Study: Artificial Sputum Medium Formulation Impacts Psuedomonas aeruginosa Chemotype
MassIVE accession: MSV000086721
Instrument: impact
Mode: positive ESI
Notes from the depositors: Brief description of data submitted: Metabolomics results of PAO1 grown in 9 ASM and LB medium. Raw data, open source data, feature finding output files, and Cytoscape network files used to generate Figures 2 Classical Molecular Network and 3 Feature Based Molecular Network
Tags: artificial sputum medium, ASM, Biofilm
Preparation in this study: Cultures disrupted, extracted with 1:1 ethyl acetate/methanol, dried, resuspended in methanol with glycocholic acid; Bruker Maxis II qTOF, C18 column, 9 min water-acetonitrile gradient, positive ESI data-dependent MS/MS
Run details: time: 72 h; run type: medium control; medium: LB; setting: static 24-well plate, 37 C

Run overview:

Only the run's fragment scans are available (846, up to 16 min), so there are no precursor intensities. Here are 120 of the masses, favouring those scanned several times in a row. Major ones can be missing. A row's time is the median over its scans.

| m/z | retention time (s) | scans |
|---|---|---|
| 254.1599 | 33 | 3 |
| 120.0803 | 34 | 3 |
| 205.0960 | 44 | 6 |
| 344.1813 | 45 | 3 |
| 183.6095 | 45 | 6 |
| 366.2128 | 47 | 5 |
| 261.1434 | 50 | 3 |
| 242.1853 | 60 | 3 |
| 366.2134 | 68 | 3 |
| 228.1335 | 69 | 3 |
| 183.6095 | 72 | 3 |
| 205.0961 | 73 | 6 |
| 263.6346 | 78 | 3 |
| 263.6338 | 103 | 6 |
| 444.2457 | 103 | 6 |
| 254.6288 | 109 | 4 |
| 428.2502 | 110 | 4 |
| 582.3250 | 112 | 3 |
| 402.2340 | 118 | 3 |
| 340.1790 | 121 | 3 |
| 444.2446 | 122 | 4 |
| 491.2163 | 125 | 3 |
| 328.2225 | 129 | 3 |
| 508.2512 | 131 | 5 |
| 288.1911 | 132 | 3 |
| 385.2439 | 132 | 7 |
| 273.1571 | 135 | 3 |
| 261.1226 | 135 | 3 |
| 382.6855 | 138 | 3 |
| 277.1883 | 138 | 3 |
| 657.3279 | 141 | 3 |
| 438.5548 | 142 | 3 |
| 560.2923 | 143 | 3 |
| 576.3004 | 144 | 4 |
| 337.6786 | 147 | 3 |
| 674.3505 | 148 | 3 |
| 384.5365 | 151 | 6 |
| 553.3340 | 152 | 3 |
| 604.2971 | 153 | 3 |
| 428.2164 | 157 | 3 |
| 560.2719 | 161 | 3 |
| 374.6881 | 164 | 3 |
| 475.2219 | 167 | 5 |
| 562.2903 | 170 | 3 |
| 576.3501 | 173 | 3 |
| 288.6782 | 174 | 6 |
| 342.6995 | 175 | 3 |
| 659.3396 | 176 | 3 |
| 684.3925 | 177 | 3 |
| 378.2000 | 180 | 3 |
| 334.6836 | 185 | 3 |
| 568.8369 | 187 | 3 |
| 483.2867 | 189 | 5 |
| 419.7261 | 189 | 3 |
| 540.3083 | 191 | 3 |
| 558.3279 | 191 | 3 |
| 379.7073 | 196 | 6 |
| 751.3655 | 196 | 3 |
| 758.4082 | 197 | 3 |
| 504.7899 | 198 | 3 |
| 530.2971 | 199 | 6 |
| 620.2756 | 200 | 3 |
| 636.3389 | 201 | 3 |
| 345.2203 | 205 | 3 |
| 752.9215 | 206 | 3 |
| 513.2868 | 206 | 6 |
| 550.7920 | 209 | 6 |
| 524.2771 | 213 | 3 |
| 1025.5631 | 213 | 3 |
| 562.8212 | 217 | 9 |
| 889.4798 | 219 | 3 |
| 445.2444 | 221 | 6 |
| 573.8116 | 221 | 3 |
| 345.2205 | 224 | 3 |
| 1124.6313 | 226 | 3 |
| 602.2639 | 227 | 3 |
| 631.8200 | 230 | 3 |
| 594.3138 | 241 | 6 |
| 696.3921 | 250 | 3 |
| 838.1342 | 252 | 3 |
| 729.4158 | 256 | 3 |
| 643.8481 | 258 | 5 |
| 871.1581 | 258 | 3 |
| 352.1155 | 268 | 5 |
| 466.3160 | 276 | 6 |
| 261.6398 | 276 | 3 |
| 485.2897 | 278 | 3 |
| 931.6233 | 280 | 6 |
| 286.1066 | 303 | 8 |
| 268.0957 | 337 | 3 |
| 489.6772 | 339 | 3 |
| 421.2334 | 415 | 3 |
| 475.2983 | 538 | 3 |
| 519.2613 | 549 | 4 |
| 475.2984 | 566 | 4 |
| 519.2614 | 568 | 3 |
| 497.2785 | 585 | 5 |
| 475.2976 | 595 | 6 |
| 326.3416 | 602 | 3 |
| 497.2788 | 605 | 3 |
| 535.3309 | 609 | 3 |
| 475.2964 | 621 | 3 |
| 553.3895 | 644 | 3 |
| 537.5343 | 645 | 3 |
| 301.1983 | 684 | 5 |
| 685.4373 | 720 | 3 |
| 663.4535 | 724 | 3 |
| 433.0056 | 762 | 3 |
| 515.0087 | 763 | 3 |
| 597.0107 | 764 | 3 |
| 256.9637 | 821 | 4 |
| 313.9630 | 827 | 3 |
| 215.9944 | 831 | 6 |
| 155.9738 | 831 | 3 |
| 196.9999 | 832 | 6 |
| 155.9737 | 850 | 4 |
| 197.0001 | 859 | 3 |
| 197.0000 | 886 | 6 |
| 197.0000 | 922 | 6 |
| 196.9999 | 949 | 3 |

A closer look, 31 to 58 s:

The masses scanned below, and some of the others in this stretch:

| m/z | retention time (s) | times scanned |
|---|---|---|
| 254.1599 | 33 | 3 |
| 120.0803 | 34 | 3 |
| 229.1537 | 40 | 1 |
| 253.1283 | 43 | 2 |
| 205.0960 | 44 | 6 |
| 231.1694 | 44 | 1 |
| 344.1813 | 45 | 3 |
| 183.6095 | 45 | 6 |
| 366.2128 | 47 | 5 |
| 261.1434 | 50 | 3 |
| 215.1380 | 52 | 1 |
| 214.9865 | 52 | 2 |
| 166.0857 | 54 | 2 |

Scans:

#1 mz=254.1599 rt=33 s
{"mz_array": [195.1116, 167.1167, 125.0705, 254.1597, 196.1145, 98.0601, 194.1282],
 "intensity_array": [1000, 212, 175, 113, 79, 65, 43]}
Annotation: Tentatively Verpacamide A, NC(N)=NCCCC1NC(=O)C2CCCN2C1=O or a related isomer (C11H19N5O2, [M+H]+). Class: Carboxylic acids and derivatives.
Assigned peaks: 98.0601 C5H8NO+ | 125.0705 C6H9N2O+ | 167.1167 C9H15N2O+ | 194.1282 C10H16N3O+ | 195.1116 C10H15N2O2+ | 254.1597 C11H20N5O2+ (precursor)

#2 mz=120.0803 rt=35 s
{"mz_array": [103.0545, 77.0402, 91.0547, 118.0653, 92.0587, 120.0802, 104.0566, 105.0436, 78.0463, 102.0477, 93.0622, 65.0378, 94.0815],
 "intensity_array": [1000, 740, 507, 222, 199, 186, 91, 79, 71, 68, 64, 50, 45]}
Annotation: Ion formula C8H10N+; adduct and structure open.
Assigned peaks: 65.0378 C5H5+ | 91.0547 C7H7+ | 103.0545 C8H7+ | 120.0802 C8H10N+ (precursor)

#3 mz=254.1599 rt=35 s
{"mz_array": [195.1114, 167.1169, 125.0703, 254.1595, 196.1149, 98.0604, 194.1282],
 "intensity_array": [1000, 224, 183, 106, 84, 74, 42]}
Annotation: Tentatively Verpacamide A, NC(N)=NCCCC1NC(=O)C2CCCN2C1=O or a related isomer (C11H19N5O2, [M+H]+). Class: Carboxylic acids and derivatives.
Assigned peaks: 98.0604 C5H8NO+ | 125.0703 C6H9N2O+ | 167.1169 C9H15N2O+ | 194.1282 C10H16N3O+ | 195.1114 C10H15N2O2+ | 254.1595 C11H20N5O2+ (precursor)

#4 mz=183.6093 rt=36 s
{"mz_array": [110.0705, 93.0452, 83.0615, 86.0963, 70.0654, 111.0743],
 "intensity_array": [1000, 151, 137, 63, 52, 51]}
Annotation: Formula: undetermined. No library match.

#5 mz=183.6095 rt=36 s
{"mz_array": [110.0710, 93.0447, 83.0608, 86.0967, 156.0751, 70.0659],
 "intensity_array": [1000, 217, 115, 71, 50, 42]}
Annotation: Formula: undetermined. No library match.

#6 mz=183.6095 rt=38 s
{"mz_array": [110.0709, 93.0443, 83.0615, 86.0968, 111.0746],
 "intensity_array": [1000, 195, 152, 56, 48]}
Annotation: Formula: undetermined. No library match.

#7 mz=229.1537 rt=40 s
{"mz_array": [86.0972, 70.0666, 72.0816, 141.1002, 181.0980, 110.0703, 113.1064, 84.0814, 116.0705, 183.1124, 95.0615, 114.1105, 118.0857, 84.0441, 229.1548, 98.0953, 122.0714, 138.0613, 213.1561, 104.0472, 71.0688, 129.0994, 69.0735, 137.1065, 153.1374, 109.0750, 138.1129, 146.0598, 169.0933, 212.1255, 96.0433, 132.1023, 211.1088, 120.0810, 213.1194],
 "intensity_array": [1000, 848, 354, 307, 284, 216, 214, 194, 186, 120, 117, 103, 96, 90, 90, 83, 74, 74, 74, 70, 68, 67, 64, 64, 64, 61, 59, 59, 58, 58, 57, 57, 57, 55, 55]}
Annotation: Likely formula C11H20N2O3 ([M+H]+, ion C11H21N2O3+). Class: Carboxylic acids and derivatives.
Assigned peaks: 72.0816 C4H10N+ | 84.0441 C4H6NO+ | 84.0814 C5H10N+ | 86.0972 C5H12N+ | 96.0433 C5H6NO+ | 98.0953 C6H12N+ | 109.0750 C6H9N2+ | 113.1064 C6H13N2+ | 116.0705 C5H10NO2+ | 118.0857 C5H12NO2+ | 120.0810 C8H10N+ | 132.1023 C6H14NO2+ | 137.1065 C8H13N2+ | 153.1374 C9H17N2+ | 181.0980 C9H13N2O2+ | 183.1124 C9H15N2O2+ | 229.1548 C11H21N2O3+ (precursor)

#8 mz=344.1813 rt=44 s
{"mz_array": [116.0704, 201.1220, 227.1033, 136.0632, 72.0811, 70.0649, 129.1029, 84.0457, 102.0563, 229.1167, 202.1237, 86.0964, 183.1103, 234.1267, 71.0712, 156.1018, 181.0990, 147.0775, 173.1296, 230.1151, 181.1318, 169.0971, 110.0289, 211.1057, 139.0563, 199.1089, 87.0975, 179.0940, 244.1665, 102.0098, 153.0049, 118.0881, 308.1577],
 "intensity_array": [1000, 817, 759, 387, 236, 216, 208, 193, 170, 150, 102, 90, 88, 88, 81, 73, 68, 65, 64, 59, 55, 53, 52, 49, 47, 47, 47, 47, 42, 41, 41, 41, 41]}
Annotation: Tentatively Glu-Val-Pro, CC(C)C(NC(=O)C(N)CCC(=O)O)C(=O)N1CCCC1C(=O)O or a related isomer (C15H25N3O6, [M+H]+). Class: Carboxylic acids and derivatives.
Assigned peaks: 70.0649 C4H8N+ | 72.0811 C4H10N+ | 86.0964 C5H12N+ | 116.0704 C5H10NO2+ | 129.1029 C6H13N2O+ | 156.1018 C8H14NO2+ | 169.0971 C8H13N2O2+ | 181.1318 C10H17N2O+ | 199.1089 C9H15N2O3+ | 201.1220 C9H17N2O3+ | 211.1057 C10H15N2O3+ | 227.1033 C10H15N2O4+ | 229.1167 C10H17N2O4+ | 308.1577 C15H22N3O4+

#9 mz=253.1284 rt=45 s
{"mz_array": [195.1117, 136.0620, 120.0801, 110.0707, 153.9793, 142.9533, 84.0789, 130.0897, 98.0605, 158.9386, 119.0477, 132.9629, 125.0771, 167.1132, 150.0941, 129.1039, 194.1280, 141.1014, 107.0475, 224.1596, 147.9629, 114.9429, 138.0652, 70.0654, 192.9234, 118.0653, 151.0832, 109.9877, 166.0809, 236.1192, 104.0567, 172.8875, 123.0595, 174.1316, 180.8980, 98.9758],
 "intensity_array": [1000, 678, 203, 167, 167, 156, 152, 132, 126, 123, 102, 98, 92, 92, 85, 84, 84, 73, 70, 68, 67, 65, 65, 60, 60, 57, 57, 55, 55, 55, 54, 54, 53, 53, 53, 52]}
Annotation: Ion formula probably C11H17N4O3+. The call may need more than this one scan.
Ranked candidates for C11H16N4O3 [M+H]+: Histidylproline, NC(Cc1c[nH]cn1)C(=O)N1CCCC1C(=O)O: 9% | Pro-His, O=C(O)C(Cc1cnc[nH]1)NC(=O)C1CCCN1: 3% | something else: 88%
Assigned peaks: 70.0654 C4H8N+ | 98.0605 C5H8NO+ | 109.9877 C4NO3+ | 110.0707 C5H8N3+ | 118.0653 C8H8N+ | 120.0801 C8H10N+ | 141.1014 C7H13N2O+ | 194.1280 C10H16N3O+ | 195.1117 C10H15N2O2+

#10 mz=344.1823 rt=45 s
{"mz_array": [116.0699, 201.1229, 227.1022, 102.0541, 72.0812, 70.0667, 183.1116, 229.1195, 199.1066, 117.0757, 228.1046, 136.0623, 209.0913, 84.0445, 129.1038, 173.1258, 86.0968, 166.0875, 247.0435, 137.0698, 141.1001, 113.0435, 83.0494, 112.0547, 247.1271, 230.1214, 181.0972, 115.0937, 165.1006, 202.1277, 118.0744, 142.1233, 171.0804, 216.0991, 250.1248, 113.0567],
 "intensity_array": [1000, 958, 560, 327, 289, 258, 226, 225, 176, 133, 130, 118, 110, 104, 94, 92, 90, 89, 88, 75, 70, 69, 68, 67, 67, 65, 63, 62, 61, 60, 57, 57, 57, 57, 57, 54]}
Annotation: Tentatively Glu-Val-Pro, CC(C)C(NC(=O)C(N)CCC(=O)O)C(=O)N1CCCC1C(=O)O or a related isomer (C15H25N3O6, [M+H]+). Class: Carboxylic acids and derivatives.
Assigned peaks: 72.0812 C4H10N+ | 83.0494 C5H7O+ | 84.0445 C4H6NO+ | 86.0968 C5H12N+ | 102.0541 C4H8NO2+ | 116.0699 C5H10NO2+ | 137.0698 C7H9N2O+ | 142.1233 C8H16NO+ | 165.1006 C9H13N2O+ | 171.0804 C12H11O+ | 181.0972 C9H13N2O2+ | 183.1116 C9H15N2O2+ | 199.1066 C9H15N2O3+ | 201.1229 C9H17N2O3+ | 209.0913 C10H13N2O3+ | 227.1022 C10H15N2O4+ | 229.1195 C10H17N2O4+ | 247.1271 C10H19N2O5+

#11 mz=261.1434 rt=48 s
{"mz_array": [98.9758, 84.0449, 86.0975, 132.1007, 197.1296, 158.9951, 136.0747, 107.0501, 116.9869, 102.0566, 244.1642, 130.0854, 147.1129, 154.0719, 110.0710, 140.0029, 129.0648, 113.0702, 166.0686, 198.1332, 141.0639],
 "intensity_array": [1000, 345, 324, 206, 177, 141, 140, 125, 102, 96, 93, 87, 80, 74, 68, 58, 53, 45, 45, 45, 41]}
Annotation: Ion formula probably C11H21N2O5+.
Ranked candidates for C11H20N2O5 [M+H]+: Glu-Leu, CC(C)CC(NC(=O)C(N)CCC(=O)O)C(=O)O: 17% | glutamylisoleucine, CCC(C)C(NC(=O)C(N)CCC(=O)O)C(=O)O: 4% | something else: 79%
Assigned peaks: 84.0449 C4H6NO+ | 86.0975 C5H12N+ | 107.0501 C7H7O+ | 113.0702 C5H9N2O+ | 129.0648 C5H9N2O2+ | 130.0854 C6H12NO2+ | 132.1007 C6H14NO2+ | 136.0747 C8H10NO+ | 147.1129 C6H15N2O2+ | 154.0719 C4H12NO5+ | 197.1296 C10H17N2O2+

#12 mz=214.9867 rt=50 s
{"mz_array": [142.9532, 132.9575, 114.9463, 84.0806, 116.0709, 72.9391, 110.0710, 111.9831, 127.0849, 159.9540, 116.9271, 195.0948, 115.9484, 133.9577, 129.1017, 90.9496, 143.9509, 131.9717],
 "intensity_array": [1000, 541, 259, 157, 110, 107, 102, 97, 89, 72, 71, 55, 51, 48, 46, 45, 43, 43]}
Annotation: Likely inorganic or metal-containing ion.

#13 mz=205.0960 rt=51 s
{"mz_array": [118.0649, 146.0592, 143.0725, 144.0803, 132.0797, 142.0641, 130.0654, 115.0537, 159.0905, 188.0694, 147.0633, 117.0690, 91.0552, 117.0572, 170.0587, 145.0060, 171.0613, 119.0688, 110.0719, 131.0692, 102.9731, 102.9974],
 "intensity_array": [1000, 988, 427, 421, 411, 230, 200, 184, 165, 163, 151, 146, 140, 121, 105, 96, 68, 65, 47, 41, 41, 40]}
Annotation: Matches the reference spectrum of Tryptophan. Formula C11H12N2O2, ion [M+H]+, structure NC(Cc1c[nH]c2ccccc12)C(=O)O. Belongs to Organoheterocyclic compounds > Indoles and derivatives.
Assigned peaks: 91.0552 C7H7+ | 115.0537 C9H7+ | 117.0690 C9H9+ | 118.0649 C8H8N+ (piece *c1c[nH]c2ccccc12) | 130.0654 C9H8N+ indolylmethyl (quinolinium) | 132.0797 C9H10N+ (piece *Cc1c[nH]c2ccccc12) | 142.0641 C10H8N+ | 144.0803 C10H10N+ | 146.0592 C9H8NO+ | 159.0905 C10H11N2+ tryptophan immonium | 170.0587 C11H8NO+ | 188.0694 C11H10NO2+

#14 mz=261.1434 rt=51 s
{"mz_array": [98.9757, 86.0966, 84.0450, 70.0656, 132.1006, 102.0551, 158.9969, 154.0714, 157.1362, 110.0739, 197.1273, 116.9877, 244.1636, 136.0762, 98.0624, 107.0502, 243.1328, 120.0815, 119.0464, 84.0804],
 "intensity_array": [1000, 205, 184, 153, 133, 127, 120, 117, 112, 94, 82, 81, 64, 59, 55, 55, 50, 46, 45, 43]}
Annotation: Ion formula probably C11H21N2O5+. Much of the strong signal is not assigned to this ion.

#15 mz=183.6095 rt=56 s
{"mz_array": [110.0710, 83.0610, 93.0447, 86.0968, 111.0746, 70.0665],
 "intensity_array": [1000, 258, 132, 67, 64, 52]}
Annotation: Formula: undetermined. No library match.

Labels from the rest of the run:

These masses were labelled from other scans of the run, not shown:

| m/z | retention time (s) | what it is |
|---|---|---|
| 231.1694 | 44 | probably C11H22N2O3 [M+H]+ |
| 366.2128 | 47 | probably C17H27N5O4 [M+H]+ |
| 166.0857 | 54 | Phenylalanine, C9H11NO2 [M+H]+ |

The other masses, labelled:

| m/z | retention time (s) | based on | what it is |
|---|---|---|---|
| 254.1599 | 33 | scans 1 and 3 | tentatively Verpacamide A or an isomer, C11H19N5O2 [M+H]+ |
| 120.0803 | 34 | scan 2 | C8H10N+ |
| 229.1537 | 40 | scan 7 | probably C11H20N2O3 [M+H]+ |
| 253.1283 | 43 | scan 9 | tentatively C11H17N4O3+ |
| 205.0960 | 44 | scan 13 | putatively Tryptophan, C11H12N2O2 [M+H]+ |
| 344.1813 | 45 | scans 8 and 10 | tentatively Glu-Val-Pro or an isomer, C15H25N3O6 [M+H]+ |
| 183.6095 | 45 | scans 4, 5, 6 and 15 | unlabelled |
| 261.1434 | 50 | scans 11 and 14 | tentatively C11H21N2O5+ |
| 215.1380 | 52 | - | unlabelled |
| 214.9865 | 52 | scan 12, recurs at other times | probably an inorganic or metal-containing ion (perhaps background, or a peak's tail) |